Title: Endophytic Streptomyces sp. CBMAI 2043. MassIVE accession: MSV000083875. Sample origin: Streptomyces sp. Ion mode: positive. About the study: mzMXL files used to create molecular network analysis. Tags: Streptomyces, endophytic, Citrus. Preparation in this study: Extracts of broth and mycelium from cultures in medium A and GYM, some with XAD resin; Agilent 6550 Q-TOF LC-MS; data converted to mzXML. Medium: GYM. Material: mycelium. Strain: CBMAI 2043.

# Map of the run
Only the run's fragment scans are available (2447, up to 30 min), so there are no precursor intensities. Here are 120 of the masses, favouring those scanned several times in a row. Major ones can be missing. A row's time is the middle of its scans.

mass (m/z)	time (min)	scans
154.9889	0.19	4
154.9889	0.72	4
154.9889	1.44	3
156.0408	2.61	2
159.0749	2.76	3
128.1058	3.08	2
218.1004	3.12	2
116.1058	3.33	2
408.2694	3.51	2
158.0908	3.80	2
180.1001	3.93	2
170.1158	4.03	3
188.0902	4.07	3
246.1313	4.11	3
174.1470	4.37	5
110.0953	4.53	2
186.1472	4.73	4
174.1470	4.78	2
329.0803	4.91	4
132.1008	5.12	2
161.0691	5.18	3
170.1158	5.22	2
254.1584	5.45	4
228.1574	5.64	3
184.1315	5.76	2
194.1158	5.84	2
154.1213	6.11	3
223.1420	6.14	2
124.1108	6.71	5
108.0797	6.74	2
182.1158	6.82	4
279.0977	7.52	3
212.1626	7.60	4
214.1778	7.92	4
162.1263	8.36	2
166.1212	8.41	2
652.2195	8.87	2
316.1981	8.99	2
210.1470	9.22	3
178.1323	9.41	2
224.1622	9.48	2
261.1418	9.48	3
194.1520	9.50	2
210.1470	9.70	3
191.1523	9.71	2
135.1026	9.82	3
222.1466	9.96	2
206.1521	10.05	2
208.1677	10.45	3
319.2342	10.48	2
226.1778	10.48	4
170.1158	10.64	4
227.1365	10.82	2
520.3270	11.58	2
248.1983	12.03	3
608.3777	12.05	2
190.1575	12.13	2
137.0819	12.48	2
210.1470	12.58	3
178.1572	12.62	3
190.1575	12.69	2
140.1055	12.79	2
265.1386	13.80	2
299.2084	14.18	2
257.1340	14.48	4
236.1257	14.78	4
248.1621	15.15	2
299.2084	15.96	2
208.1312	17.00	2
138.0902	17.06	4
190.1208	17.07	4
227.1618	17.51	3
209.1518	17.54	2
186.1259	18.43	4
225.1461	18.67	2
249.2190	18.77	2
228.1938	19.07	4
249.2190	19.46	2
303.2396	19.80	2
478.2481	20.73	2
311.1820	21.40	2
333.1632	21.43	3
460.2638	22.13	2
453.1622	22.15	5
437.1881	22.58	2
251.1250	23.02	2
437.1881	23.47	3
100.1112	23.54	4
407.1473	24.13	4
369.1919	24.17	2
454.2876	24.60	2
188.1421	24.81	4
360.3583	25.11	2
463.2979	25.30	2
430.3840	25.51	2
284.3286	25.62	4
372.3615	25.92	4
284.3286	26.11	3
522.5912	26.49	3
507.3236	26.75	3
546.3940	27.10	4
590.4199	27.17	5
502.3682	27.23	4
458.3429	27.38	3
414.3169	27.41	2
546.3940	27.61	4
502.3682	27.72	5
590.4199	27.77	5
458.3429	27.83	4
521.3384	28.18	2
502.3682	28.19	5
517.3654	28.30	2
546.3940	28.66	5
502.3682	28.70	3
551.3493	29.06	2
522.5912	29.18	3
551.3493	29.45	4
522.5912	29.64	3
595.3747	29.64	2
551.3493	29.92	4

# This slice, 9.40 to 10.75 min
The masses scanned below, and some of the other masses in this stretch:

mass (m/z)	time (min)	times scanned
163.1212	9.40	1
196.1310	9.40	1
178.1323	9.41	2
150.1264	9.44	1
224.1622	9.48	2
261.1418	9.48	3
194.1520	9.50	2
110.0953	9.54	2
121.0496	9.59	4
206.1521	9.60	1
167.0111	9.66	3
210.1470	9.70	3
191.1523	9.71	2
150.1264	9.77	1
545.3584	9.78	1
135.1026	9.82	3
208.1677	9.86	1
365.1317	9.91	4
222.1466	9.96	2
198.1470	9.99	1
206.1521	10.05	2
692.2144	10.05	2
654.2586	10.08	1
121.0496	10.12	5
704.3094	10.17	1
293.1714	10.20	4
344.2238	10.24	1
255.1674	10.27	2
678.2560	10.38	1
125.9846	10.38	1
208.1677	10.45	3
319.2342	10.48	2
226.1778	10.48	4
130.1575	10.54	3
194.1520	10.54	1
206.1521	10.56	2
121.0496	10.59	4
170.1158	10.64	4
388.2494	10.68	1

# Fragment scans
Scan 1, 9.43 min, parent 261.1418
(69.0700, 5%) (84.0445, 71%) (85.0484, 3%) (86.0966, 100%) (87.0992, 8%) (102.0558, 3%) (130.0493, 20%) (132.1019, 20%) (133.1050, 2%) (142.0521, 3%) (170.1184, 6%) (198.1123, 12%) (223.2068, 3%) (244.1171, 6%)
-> [M+H]+ of C11H20N2O5; a weak lead is gamma-Glutamylleucine, CC(C)CC(NC(=O)CCC(N)C(=O)O)C(=O)O or something close to it. Likely class: Carboxylic acids and derivatives.
Peak assignments:
244.1171 = C11H18NO5+ (loss of NH3)
198.1123 = C10H16NO3+ (loss of CH5NO2)
170.1184 = C9H16NO2+ (loss of C2H5NO3)
132.1019 = C6H14NO2+ (loss of C5H7NO3)
130.0493 = C5H8NO3+ (loss of C6H13NO2)
86.0966 = C5H12N+ (loss of C6H9NO5)
84.0445 = C4H6NO+ (loss of C7H15NO4)
69.0700 = C5H9+ (loss of C6H12N2O5)

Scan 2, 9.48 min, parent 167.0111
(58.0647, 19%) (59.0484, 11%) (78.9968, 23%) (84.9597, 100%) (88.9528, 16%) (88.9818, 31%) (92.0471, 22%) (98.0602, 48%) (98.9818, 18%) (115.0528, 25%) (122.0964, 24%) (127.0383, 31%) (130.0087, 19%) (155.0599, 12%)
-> Reads as inorganic or metal-containing ion. A better scan would help confirm this.

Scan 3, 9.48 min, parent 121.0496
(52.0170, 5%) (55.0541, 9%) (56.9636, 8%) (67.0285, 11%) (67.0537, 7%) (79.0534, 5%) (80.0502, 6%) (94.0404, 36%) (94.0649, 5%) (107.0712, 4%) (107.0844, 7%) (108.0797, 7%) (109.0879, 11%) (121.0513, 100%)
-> Likely formula C5H4N4 ([M+H]+, ion C5H5N4+).

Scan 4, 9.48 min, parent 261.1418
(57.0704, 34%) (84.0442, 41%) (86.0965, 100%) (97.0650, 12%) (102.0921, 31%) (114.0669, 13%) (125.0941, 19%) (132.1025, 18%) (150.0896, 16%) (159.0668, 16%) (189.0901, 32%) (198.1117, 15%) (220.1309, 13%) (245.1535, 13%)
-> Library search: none. Ranked ion formulas (unconfirmed): C11H21N2O5+ 0.19. Losses from the precursor: C5H7NO3 to 132.1025. Low-mass fragments fit 132.1025 C6H14NO2+, 102.0921 C5H12NO+, 86.0965 C5H12N+, 57.0704 C4H9+. Often a marker: 86.0965 (leucine or isoleucine immonium); isomers are possible.

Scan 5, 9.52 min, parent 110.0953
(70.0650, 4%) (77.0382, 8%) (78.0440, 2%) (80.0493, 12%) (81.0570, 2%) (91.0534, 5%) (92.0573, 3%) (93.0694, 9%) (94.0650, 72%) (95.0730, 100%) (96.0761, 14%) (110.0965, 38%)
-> Ion formula C7H12N+; adduct and structure open.
Peak assignments:
110.0965 = C7H12N+ precursor
94.0650 = C6H8N+ (loss of CH4)
93.0694 = C7H9+ (loss of NH3)
80.0493 = C5H6N+ (loss of C2H6)
70.0650 = C4H8N+ (loss of C3H4)

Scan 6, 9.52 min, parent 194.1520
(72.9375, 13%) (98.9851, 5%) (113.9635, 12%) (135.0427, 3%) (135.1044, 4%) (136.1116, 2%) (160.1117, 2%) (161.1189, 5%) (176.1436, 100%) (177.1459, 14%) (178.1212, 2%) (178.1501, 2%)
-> Likely formula C12H19NO ([M+H]+, ion C12H20NO+).
Peak assignments:
176.1436 = C12H18N+ (loss of H2O)

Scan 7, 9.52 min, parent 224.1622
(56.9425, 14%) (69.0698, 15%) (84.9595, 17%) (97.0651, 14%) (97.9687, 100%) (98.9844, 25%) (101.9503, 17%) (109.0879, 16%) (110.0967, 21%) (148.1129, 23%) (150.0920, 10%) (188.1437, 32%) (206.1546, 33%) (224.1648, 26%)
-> Likely formula C13H21NO2 ([M+H]+, ion C13H22NO2+).

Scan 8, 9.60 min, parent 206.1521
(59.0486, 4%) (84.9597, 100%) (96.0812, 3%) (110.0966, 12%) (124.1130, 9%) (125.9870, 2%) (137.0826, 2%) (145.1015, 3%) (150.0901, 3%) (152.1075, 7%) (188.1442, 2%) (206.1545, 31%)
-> Ion formula C13H20NO+; adduct and structure open. Another ion of the same compound would help confirm this. Much of the strong signal is not assigned to this ion.

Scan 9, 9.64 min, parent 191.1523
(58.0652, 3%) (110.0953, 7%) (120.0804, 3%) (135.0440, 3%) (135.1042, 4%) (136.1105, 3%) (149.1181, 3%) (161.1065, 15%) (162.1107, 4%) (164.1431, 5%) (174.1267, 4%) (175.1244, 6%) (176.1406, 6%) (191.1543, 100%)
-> Ion formula probably C12H19N2+. This spectrum alone may not be enough to confirm it.
Peak assignments:
191.1543 = C12H19N2+ precursor
164.1431 = C11H18N+ (loss of HCN)
161.1065 = C10H13N2+ (loss of C2H6)
135.1042 = C9H13N+•
120.0804 = C8H10N+ (loss of C4H9N)
58.0652 = C3H8N+ (loss of C9H11N)

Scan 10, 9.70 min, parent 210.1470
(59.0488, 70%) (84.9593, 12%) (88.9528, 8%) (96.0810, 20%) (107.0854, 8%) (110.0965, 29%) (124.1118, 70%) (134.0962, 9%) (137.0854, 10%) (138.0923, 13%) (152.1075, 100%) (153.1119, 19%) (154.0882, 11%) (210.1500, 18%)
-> Ion formula probably C12H20NO2+. This spectrum alone may not be enough to confirm it.
Peak assignments:
210.1500 = C12H20NO2+ precursor
152.1075 = C9H14NO+ (loss of C3H6O)
138.0923 = C8H12NO+ (loss of C4H8O)
134.0962 = C9H12N+ (loss of C3H8O2)
124.1118 = C8H14N+ (loss of C4H6O2)
110.0965 = C7H12N+ (loss of C5H8O2)
107.0854 = C8H11+ (loss of C4H9NO2)
96.0810 = C6H10N+ (loss of C6H10O2)
59.0488 = C3H7O+ (loss of C9H13NO)

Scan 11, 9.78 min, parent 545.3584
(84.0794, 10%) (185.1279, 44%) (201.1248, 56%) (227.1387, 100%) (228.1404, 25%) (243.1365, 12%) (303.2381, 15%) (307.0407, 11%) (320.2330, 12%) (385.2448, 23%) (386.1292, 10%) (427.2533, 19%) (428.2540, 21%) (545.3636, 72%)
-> Likely formula C25H48N6O7 ([M+H]+, ion C25H49N6O7+). Likely class: Fatty Acyls.
Peak assignments:
545.3636 = C25H49N6O7+ precursor
427.2533 = C20H35N4O6+ (loss of C5H14N2O)
385.2448 = C18H33N4O5+ (loss of C7H16N2O2)
320.2330 = C18H30N3O2+
303.2381 = C14H31N4O3+
227.1387 = C11H19N2O3+
185.1279 = C9H17N2O2+
Candidates for C25H48N6O7 [M+H]+, with the chance of each:
CC(=O)N(O)CCCCCNC(=O)CCC(=O)N(O)CCCCCNC(=O)CCC(=O)NCCCCCN: 15%
CC(=O)NCCCCCNC(=O)CCC(=O)N(O)CCCCCNC(=O)CCC(=O)N(O)CCCCCN: 8%
CC(=O)N(O)CCCCCNC(=O)CCC(=O)NCCCCCNC(=O)CCC(=O)N(O)CCCCCN: 5%
something else: 72%

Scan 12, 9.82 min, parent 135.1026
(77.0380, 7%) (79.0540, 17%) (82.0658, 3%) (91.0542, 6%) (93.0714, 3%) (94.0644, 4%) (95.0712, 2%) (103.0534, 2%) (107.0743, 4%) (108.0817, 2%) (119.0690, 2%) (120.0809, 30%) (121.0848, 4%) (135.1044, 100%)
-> Precursor ion composition C9H13N+; no structure assigned.
Peak assignments:
135.1044 = C9H13N+ precursor
120.0809 = C8H10N+ (loss of CH3)
108.0817 = C7H10N+ (loss of C2H3)
103.0534 = C8H7+
94.0644 = C6H8N+ (loss of C3H5)
91.0542 = C7H7+ (loss of C2H6N)
82.0658 = C5H8N+ (loss of C4H5)
79.0540 = C6H7+ (loss of C3H6N)
77.0380 = C6H5+ (loss of C3H8N)

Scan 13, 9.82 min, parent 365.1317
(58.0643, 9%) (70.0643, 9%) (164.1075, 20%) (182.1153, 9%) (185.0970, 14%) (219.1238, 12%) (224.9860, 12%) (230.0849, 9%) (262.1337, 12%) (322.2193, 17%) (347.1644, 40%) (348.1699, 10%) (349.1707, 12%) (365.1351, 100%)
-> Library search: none. No confident formula. Low-mass fragments fit 164.1075 C10H14NO+, 70.0643 C4H8N+, 58.0643 C3H8N+. Often a marker: 70.0643 (proline immonium); isomers are possible.

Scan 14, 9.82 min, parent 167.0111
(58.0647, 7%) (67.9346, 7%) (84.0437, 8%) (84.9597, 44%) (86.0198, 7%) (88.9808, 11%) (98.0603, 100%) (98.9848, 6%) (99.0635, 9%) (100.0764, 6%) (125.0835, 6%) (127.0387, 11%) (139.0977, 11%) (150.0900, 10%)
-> Reads as inorganic or metal-containing ion. A better scan would help confirm this.

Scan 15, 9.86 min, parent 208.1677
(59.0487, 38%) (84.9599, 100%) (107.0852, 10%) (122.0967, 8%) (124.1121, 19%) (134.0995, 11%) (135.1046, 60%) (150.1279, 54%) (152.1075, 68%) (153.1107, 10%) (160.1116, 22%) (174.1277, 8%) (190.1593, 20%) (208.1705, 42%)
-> Likely formula C13H21NO ([M+H]+, ion C13H22NO+).
Peak assignments:
208.1705 = C13H22NO+ precursor
190.1593 = C13H20N+ (loss of H2O)
174.1277 = C12H16N+
160.1116 = C11H14N+
152.1075 = C9H14NO+ (loss of C4H8)
150.1279 = C10H16N+ (loss of C3H6O)
135.1046 = C9H13N+•
124.1121 = C8H14N+ (loss of C5H8O)
122.0967 = C8H12N+ (loss of C5H10O)
107.0852 = C8H11+ (loss of C5H11NO)
59.0487 = C3H7O+ (loss of C10H15N)

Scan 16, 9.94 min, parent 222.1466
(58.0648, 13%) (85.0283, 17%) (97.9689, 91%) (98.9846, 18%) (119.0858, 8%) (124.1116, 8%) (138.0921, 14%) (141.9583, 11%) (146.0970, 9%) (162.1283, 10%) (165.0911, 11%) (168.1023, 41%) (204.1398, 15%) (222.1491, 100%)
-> Ion formula C13H20NO2+; adduct and structure open.

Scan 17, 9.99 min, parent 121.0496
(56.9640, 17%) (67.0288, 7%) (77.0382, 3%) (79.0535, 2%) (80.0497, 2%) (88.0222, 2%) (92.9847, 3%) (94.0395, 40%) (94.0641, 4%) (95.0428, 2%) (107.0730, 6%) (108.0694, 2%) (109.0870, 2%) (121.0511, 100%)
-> [M+H]+ of C5H4N4; best candidate, uncertain: Purine, c1ncc2nc[nH]c2n1. A better scan would help confirm this.
Peak assignments:
121.0511 = C5H5N4+ precursor
94.0395 = C4H4N3+ (loss of HCN)
67.0288 = C3H3N2+ (loss of C2H2N2)
Candidates for C5H4N4 [M+H]+, with the chance of each:
Purine, c1ncc2nc[nH]c2n1: 67%
2-(1H-azirin-2-yl)-1,3,5-triazine, C1=C(c2ncncn2)N1: 5%
1H-pyrrolo[2,3-d]imidazol-5-imine, N=C1C=c2[nH]cnc2=N1: 5%
2,4,7,8-tetrazabicyclo[4.2.1]nona-1(8),2,4,6(9)-tetraene, C1=NC=Nc2cc1[nH]n2: 3%
something else: 20%

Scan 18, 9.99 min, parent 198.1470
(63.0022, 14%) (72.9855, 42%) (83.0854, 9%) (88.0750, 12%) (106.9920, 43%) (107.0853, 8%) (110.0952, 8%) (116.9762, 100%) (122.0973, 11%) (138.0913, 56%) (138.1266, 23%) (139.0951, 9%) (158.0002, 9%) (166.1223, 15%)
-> Ion formula C11H20NO2+; adduct and structure open. A better scan would help confirm this. Much of the strong signal is not assigned to this ion.

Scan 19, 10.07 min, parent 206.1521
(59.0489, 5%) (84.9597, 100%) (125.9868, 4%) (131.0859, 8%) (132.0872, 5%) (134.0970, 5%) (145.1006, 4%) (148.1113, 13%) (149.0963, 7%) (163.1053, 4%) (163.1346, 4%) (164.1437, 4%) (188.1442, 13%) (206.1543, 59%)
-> Likely formula C13H19NO ([M+H]+, ion C13H20NO+). Much of the strong signal is not assigned to this ion.

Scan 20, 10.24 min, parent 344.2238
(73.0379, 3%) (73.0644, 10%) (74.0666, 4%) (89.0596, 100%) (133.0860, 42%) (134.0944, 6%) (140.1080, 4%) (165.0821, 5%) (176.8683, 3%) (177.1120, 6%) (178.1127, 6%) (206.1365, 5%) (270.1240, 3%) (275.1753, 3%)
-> [M+NH4]+ of C14H30O8, probably heptaethylene glycol, OCCOCCOCCOCCOCCOCCOCCO. Likely class: Organooxygen compounds. A better scan would help confirm this.
Peak assignments:
177.1120 = C8H17O4+ from *CCOCCOCCOCCO
133.0860 = C6H13O3+ from *CCOCCOCCO
89.0596 = C4H9O2+ from *CCOCCO
73.0644 = C4H9O+
Candidates for C14H30O8 [M+NH4]+, with the chance of each:
heptaethylene glycol, OCCOCCOCCOCCOCCOCCOCCO: 87%
something else: 13%

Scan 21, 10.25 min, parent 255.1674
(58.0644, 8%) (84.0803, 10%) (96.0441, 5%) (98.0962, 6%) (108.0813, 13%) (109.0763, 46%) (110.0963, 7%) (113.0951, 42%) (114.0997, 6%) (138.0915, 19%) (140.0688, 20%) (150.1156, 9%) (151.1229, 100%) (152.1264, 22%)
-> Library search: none. No confident formula. Low-mass fragments fit 98.0962 C6H12N+, 84.0803 C5H10N+, 58.0644 C3H8N+.

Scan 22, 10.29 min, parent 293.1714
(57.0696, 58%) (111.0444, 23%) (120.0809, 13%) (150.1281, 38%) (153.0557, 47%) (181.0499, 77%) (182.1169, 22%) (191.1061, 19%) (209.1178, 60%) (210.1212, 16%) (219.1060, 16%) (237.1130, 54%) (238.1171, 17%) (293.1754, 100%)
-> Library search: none. No confident formula. Low-mass fragments fit 111.0444 C6H7O2+, 57.0696 C4H9+.

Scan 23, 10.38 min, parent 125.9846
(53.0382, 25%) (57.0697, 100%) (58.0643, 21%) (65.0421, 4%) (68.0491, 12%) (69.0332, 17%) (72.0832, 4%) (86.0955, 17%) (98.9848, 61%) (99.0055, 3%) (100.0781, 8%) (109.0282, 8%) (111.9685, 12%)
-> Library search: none. No confident formula.

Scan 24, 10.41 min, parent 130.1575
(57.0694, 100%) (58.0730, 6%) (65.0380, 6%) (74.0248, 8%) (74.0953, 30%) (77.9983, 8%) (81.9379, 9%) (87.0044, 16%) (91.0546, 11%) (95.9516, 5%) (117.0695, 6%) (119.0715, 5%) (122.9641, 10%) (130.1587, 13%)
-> Ion formula probably C8H20N+.
Peak assignments:
130.1587 = C8H20N+ precursor
57.0694 = C4H9+ (loss of C4H11N)

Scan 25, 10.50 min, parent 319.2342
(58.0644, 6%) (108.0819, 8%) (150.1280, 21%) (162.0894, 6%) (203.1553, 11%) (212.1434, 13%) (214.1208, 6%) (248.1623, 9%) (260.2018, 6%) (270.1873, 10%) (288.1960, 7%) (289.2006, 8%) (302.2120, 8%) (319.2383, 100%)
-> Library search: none. Ranked ion formulas (unconfirmed): C19H31N2O2+ 0.65. The first would be C19H30N2O2 as [M+H]+. Under C19H31N2O2+: assigned product ions: 302.2120 C19H28NO2+, 288.1960 C18H26NO2+, 260.2018 C17H26NO+, 203.1553 C13H19N2+, 150.1280 C10H16N+, 58.0644 C3H8N+. Losses from the precursor: CH5N to 288.1960.

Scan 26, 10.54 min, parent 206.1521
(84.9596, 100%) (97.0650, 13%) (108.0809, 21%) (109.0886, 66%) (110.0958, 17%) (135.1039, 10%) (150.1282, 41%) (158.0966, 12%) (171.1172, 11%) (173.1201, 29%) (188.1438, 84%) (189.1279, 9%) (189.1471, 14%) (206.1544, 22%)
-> Likely formula C13H19NO ([M+H]+, ion C13H20NO+).
Peak assignments:
206.1544 = C13H20NO+ precursor
189.1279 = C13H17O+ (loss of NH3)
188.1438 = C13H18N+ (loss of H2O)
173.1201 = C12H15N+•
171.1172 = C13H15+ (loss of H2O + NH3)
158.0966 = C11H12N+
150.1282 = C10H16N+ (loss of C3H4O)
110.0958 = C7H12N+ (loss of C6H8O)
108.0809 = C7H10N+ (loss of C6H10O)
97.0650 = C6H9O+ (loss of C7H11N)

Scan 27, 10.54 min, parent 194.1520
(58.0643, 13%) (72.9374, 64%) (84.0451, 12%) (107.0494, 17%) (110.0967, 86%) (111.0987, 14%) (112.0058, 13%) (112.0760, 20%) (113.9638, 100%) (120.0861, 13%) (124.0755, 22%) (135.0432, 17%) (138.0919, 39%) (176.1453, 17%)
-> Likely formula C12H19NO ([M+H]+, ion C12H20NO+).

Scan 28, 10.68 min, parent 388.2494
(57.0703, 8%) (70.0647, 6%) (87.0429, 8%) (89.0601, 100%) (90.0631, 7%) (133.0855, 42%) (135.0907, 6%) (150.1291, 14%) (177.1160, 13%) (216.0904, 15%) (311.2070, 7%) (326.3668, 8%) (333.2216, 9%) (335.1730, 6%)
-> [M+NH4]+ of C16H34O9, probably Octaethylene glycol, OCCOCCOCCOCCOCCOCCOCCOCCO.
Peak assignments:
311.2070 = C14H31O7+ from *CCOCCOCCOCCOCCOCCOCCO
133.0855 = C6H13O3+ from *CCOCCOCCO
89.0601 = C4H9O2+ from *CCOCCO
57.0703 = C4H9+
Candidates for C16H34O9 [M+NH4]+, with the chance of each:
Octaethylene glycol, OCCOCCOCCOCCOCCOCCOCCOCCO: 83%
something else: 17%

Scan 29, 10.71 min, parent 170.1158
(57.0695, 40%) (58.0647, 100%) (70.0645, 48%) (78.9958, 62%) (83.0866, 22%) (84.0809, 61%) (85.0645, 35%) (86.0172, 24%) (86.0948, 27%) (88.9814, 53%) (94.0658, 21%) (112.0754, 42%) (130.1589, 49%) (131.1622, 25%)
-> Likely formula C9H15NO2 ([M+H]+, ion C9H16NO2+).
Peak assignments:
112.0754 = C6H10NO+ (loss of C3H6O)
94.0658 = C6H8N+ (loss of C3H8O2)
85.0645 = C5H9O+ (loss of C4H7NO)
84.0809 = C5H10N+ (loss of C4H6O2)
83.0866 = C6H11+ (loss of C3H5NO2)
70.0645 = C4H8N+ (loss of C5H8O2)
58.0647 = C3H8N+ (loss of C6H8O2)
57.0695 = C4H9+ (loss of C5H7NO2)

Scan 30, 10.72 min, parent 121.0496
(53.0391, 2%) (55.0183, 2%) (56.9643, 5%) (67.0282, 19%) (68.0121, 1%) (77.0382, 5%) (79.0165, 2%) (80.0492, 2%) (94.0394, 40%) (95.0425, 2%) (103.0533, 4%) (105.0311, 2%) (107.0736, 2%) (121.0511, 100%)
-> Likely formula C5H4N4 ([M+H]+, ion C5H5N4+). A better scan would help confirm this.
Peak assignments:
121.0511 = C5H5N4+ precursor
94.0394 = C4H4N3+ (loss of HCN)
67.0282 = C3H3N2+ (loss of C2H2N2)
Candidates for C5H4N4 [M+H]+, with the chance of each:
Purine, c1ncc2nc[nH]c2n1: 40%
2-(1H-azirin-2-yl)-1,3,5-triazine, C1=C(c2ncncn2)N1: 4%
something else: 56%

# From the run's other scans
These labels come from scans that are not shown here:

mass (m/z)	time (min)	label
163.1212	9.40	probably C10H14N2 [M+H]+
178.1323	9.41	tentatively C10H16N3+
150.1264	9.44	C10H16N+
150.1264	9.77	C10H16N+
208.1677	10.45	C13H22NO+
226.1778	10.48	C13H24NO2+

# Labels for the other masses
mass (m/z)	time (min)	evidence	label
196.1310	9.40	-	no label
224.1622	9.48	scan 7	probably C13H21NO2 [M+H]+
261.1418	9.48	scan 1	tentatively gamma-Glutamylleucine or an isomer, C11H20N2O5 [M+H]+
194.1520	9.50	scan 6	probably C12H19NO [M+H]+
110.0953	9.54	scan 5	C7H12N+
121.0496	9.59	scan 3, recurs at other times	probably C5H4N4 [M+H]+ (perhaps background, or a peak's tail)
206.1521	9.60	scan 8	probably C13H20NO+ (the spectrum may be mixed)
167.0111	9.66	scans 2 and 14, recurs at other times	probably an inorganic or metal-containing ion (perhaps background, or a peak's tail)
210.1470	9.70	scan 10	tentatively C12H20NO2+
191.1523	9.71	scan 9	tentatively C12H19N2+
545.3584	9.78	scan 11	probably C25H48N6O7 [M+H]+
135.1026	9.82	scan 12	C9H13N+
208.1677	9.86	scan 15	probably C13H21NO [M+H]+
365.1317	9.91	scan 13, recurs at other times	no label (perhaps background, or a peak's tail)
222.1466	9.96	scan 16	probably C13H20NO2+
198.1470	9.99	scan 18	probably C11H20NO2+ (the spectrum may be mixed)
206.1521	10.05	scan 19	probably C13H19NO [M+H]+ (the spectrum may be mixed)
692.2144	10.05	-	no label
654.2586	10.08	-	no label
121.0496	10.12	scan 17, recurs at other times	tentatively Purine, C5H4N4 [M+H]+ (perhaps background, or a peak's tail)
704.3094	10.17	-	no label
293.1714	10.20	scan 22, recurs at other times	no label (perhaps background, or a peak's tail)
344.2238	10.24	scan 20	likely heptaethylene glycol, C14H30O8 [M+NH4]+, usually a lab contaminant
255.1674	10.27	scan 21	no label
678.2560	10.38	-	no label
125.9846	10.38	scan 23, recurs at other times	no label (perhaps background, or a peak's tail)
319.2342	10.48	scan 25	no label
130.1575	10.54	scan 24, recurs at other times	tentatively C8H20N+ (perhaps background, or a peak's tail)
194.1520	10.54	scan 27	probably C12H19NO [M+H]+
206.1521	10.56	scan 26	probably C13H19NO [M+H]+
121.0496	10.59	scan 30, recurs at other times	probably C5H4N4 [M+H]+ (perhaps background, or a peak's tail)
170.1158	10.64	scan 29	probably C9H15NO2 [M+H]+
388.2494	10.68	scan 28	likely Octaethylene glycol, C16H34O9 [M+NH4]+, usually a lab contaminant